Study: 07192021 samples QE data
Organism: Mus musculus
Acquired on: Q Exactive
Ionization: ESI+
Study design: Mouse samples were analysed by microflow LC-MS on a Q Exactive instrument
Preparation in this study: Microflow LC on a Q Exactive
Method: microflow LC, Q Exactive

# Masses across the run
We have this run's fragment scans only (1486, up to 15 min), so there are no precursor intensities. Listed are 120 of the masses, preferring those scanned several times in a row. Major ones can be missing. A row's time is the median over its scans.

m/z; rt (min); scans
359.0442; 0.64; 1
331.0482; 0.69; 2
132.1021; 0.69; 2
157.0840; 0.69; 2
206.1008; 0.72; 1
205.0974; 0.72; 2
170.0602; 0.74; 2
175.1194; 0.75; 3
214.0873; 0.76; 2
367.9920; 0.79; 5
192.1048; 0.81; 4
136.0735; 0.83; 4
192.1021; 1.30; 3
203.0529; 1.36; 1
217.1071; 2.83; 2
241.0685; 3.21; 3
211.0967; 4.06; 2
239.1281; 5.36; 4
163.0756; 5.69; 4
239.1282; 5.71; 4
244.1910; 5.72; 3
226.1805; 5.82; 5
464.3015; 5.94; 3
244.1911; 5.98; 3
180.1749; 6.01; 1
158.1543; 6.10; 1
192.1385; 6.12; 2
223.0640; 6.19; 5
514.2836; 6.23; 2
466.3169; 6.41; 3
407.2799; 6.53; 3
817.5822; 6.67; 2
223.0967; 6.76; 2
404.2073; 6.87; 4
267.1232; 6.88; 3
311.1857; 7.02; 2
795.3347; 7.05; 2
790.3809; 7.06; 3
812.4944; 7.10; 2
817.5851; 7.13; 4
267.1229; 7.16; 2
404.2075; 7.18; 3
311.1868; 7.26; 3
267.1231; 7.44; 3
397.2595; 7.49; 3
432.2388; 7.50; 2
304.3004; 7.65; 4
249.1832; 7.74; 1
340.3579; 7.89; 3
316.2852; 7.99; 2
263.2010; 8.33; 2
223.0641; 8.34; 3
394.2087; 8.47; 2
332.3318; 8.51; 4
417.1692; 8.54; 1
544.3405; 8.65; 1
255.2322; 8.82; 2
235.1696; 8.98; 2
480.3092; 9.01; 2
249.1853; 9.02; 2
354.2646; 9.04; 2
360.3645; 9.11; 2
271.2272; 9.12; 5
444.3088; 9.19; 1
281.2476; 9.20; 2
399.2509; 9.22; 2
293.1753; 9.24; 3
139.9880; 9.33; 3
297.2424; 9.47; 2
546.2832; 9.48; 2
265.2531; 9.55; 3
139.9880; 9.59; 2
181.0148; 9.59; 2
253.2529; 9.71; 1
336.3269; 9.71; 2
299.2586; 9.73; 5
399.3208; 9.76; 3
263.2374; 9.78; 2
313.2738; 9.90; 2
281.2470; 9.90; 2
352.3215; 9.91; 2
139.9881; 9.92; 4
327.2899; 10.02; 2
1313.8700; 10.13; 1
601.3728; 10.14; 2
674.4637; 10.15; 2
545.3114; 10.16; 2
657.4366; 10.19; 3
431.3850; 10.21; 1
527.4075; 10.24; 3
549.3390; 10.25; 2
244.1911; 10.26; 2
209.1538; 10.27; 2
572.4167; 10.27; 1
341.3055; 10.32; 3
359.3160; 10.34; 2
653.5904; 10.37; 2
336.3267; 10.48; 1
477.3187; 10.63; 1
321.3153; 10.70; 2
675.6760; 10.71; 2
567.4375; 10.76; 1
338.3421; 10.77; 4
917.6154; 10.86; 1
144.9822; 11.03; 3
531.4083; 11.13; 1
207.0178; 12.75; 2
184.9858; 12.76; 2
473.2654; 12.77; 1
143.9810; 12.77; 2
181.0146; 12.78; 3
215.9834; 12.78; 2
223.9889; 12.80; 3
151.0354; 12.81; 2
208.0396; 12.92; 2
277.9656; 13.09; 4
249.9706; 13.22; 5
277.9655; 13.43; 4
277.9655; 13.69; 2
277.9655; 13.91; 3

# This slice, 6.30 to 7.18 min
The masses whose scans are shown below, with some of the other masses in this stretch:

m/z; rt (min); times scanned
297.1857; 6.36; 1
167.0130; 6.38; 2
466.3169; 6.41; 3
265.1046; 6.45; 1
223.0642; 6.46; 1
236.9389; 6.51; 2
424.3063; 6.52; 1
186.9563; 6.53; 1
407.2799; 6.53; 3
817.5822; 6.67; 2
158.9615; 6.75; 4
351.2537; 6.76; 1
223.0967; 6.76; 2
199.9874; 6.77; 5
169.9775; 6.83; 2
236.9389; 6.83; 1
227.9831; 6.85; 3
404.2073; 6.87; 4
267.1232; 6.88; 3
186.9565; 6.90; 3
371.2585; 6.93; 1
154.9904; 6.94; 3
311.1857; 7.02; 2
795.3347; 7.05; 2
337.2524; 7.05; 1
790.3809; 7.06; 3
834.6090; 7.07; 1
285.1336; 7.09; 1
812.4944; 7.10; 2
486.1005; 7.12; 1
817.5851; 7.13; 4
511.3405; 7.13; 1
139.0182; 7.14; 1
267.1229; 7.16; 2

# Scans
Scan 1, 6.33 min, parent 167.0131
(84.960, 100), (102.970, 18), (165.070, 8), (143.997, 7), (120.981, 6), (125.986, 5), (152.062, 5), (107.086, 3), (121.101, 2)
Likely inorganic or metal-containing ion.

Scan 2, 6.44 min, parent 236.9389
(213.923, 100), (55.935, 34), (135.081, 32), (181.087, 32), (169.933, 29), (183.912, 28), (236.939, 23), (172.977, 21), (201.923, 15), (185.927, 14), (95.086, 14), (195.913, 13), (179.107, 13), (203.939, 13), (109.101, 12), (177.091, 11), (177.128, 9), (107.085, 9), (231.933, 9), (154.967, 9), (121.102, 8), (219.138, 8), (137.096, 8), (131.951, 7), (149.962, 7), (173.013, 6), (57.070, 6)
Likely inorganic or metal-containing ion.

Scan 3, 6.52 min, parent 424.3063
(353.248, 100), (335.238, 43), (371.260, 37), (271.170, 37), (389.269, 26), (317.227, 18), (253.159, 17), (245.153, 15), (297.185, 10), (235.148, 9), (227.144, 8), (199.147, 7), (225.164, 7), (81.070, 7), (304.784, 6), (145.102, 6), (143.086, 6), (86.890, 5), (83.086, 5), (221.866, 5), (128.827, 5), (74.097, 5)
Neutral losses: H2O + NH3 to 389.269. Fragments: 389.269 C24H37O4+, 353.248 C24H33O2+, 335.238 C24H31O+, 227.144 C16H19O+. Tentatively 7-Ketodeoxycholic acid, CC(CCC(=O)O)C1CCC2C3C(=O)CC4CC(O)CCC4(C)C3CC(O)C12C (C24H38O5, [M+NH4]+). Class: Steroids and steroid derivatives.
Candidates for C24H38O5 [M+NH4]+, with the chance of each: 7-Ketodeoxycholic acid, CC(CCC(=O)O)C1CCC2C3C(=O)CC4CC(O)CCC4(C)C3CC(O)C12C: 0.64; other: 0.36

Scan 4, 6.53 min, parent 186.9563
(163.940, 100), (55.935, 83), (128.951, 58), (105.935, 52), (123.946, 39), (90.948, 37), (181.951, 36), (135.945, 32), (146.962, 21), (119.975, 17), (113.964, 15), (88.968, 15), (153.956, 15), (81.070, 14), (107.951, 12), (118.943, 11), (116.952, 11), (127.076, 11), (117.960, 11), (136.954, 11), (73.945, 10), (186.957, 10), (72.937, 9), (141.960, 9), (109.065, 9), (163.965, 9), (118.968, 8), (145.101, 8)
Likely inorganic or metal-containing ion.

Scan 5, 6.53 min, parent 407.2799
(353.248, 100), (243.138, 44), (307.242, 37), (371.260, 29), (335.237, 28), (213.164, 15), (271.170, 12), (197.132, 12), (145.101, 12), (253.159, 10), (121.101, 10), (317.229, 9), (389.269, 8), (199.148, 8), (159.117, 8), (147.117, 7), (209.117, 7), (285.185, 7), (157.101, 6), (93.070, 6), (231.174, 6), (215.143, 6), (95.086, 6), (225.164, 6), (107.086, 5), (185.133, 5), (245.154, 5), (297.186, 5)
Appears at about the same time as scan 3, and the two masses fit one molecule, C24H38O5, as [M+NH4]+ there and [M+H]+ here. Without that clue: Neutral losses: H4O2 (two waters) to 371.260. 3-alpha-7-beta-12-keto, C24H38O5, [M+H]+, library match (level 2). SMILES CC(CCC(=O)O)C1CCC2C3C(O)CC4CC(O)CCC4(C)C3CC(=O)C12C. (Lipids and lipid-like molecules > Steroids and steroid derivatives)

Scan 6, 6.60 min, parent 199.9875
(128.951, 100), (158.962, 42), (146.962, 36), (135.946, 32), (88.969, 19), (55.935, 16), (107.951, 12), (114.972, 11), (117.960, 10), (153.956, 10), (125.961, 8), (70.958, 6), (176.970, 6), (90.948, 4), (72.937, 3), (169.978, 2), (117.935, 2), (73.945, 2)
Likely inorganic or metal-containing ion.

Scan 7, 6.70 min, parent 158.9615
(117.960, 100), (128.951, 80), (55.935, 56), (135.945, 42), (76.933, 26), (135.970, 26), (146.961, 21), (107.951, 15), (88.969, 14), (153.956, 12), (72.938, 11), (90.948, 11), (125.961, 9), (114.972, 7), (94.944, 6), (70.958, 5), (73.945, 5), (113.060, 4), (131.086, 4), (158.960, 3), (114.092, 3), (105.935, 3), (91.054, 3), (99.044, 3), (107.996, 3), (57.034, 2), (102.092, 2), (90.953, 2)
Likely salt cluster ion.

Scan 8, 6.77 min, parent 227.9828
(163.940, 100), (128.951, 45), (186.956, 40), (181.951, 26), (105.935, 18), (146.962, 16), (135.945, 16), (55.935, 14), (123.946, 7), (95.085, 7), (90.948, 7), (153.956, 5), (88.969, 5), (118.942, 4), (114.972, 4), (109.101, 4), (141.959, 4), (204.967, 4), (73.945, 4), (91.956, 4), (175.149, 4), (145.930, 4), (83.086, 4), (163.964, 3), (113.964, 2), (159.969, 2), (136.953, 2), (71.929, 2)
Likely inorganic or metal-containing ion.

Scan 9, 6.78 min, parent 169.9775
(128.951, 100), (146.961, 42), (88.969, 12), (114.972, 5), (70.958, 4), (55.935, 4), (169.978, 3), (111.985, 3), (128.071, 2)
Likely inorganic or metal-containing ion.

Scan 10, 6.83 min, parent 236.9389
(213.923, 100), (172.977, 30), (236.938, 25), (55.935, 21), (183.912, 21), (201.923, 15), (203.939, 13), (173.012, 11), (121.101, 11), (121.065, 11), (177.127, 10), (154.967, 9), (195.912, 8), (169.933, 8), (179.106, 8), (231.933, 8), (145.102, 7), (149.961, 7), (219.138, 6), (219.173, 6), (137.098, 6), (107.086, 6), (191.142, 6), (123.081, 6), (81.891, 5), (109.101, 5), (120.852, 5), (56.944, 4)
Likely inorganic or metal-containing ion.

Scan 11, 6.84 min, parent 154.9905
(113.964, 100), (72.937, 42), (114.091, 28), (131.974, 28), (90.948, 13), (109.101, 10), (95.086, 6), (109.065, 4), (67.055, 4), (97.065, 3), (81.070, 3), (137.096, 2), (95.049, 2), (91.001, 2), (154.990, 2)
Reads as iron adduct ion (FeC4H7N2O+).

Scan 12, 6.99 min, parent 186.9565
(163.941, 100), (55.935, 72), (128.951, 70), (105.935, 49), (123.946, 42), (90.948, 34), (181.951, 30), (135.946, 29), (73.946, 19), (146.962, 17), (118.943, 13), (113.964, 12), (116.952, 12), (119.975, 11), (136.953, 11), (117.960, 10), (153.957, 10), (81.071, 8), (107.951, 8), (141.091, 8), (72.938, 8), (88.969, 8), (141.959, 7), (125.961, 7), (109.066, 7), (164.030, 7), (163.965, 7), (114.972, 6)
Likely inorganic or metal-containing ion.

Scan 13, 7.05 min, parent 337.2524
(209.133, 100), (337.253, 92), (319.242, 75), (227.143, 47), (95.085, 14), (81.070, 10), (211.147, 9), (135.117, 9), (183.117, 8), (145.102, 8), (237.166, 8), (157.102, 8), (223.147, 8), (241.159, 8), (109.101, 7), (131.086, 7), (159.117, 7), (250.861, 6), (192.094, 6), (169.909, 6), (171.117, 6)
Neutral losses: H2O to 319.242. Fragment formulas: 319.242 C24H31+, 209.133 C16H17+. Best ion formula, uncertain: C24H33O+. May be an in-source fragment.

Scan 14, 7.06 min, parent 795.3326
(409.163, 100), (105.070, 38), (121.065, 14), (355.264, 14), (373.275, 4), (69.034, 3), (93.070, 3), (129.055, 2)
Low-mass fragments fit 121.065 C8H9O+, 105.070 C8H9+.

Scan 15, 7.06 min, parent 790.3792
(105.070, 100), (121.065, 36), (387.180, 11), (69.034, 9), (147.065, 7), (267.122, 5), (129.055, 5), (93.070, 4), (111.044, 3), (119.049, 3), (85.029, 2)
Likely formula C22H26O6 ([2M+NH4]+, ion C44H56NO12+). This ion alone may not settle the call.

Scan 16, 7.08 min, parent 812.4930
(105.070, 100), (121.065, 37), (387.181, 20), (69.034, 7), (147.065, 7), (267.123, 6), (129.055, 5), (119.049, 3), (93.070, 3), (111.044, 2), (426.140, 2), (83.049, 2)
Low-mass fragments fit 147.065 C6H11O4+, 121.065 C8H9O+, 105.070 C8H9+, 69.034 C4H5O+.

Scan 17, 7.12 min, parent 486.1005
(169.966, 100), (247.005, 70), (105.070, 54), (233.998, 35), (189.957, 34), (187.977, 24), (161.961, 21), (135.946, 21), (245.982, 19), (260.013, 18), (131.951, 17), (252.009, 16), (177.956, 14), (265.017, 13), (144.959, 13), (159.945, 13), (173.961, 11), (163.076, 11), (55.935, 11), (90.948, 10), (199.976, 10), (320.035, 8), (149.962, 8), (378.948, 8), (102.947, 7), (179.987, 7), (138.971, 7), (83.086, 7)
Likely inorganic or metal-containing ion.

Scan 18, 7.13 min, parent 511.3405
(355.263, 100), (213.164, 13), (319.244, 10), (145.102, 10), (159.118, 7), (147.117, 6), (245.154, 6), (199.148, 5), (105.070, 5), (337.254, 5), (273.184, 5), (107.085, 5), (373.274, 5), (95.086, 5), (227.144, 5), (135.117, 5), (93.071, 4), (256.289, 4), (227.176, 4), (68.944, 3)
Low-mass fragments fit 147.117 C11H15+, 145.102 C11H13+. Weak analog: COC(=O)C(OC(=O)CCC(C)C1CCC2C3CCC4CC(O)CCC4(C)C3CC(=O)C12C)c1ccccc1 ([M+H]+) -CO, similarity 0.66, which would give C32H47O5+.

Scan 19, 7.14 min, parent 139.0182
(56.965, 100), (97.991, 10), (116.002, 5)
Reads as calcium adduct ion (CaC4H7N2O+).

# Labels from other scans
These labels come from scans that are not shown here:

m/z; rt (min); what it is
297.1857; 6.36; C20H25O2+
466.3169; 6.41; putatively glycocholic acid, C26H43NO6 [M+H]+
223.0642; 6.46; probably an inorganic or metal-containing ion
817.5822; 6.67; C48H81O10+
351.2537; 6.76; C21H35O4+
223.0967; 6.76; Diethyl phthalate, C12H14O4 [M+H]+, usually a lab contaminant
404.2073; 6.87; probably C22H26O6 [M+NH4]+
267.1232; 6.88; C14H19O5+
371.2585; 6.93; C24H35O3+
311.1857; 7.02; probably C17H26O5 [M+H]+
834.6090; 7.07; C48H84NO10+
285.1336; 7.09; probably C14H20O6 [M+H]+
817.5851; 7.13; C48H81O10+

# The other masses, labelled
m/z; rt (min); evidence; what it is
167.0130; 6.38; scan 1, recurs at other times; probably an inorganic or metal-containing ion (perhaps background, or a peak's tail)
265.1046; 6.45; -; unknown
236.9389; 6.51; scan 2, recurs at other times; probably an inorganic or metal-containing ion (perhaps background, or a peak's tail)
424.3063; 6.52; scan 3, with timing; tentatively 7-Ketodeoxycholic acid, C24H38O5 [M+NH4]+, though it may just be [M+NH4]+ of the molecule that gives 407.2799 (putatively 3-alpha-7-beta-12-keto)
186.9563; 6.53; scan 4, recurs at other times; probably an inorganic or metal-containing ion (perhaps background, or a peak's tail)
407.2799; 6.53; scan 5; putatively 3-alpha-7-beta-12-keto, C24H38O5 [M+H]+
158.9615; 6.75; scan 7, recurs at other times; probably a salt cluster ion (perhaps background, or a peak's tail)
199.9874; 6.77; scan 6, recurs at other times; probably an inorganic or metal-containing ion (perhaps background, or a peak's tail)
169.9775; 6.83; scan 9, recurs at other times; probably an inorganic or metal-containing ion (perhaps background, or a peak's tail)
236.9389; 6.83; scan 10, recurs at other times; probably an inorganic or metal-containing ion (perhaps background, or a peak's tail)
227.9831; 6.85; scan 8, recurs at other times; probably an inorganic or metal-containing ion (perhaps background, or a peak's tail)
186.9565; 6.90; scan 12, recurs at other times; probably an inorganic or metal-containing ion (perhaps background, or a peak's tail)
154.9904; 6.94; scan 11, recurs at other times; probably an iron adduct ion (perhaps background, or a peak's tail)
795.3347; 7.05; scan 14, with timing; probably [2M+Na]+ of the molecule that gives 790.3809 (C22H26O6)
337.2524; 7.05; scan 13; tentatively C24H33O+
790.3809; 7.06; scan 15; probably C22H26O6 [2M+NH4]+
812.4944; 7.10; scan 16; unknown
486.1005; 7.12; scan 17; probably an inorganic or metal-containing ion
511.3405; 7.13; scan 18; unknown
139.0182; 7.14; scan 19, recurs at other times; probably a calcium adduct ion (perhaps background, or a peak's tail)
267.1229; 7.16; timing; probably [M+H-H2O]+ of the molecule that gives 285.1336 (C14H20O6)

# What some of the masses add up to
- At 7.06 min, 2 masses probably come from one molecule, C22H26O6: 790.3809 [2M+NH4]+ and 795.3347 [2M+Na]+.
- At 7.09 min, 2 masses probably come from one molecule, C14H20O6: 285.1336 [M+H]+ and 267.1229 [M+H-H2O]+.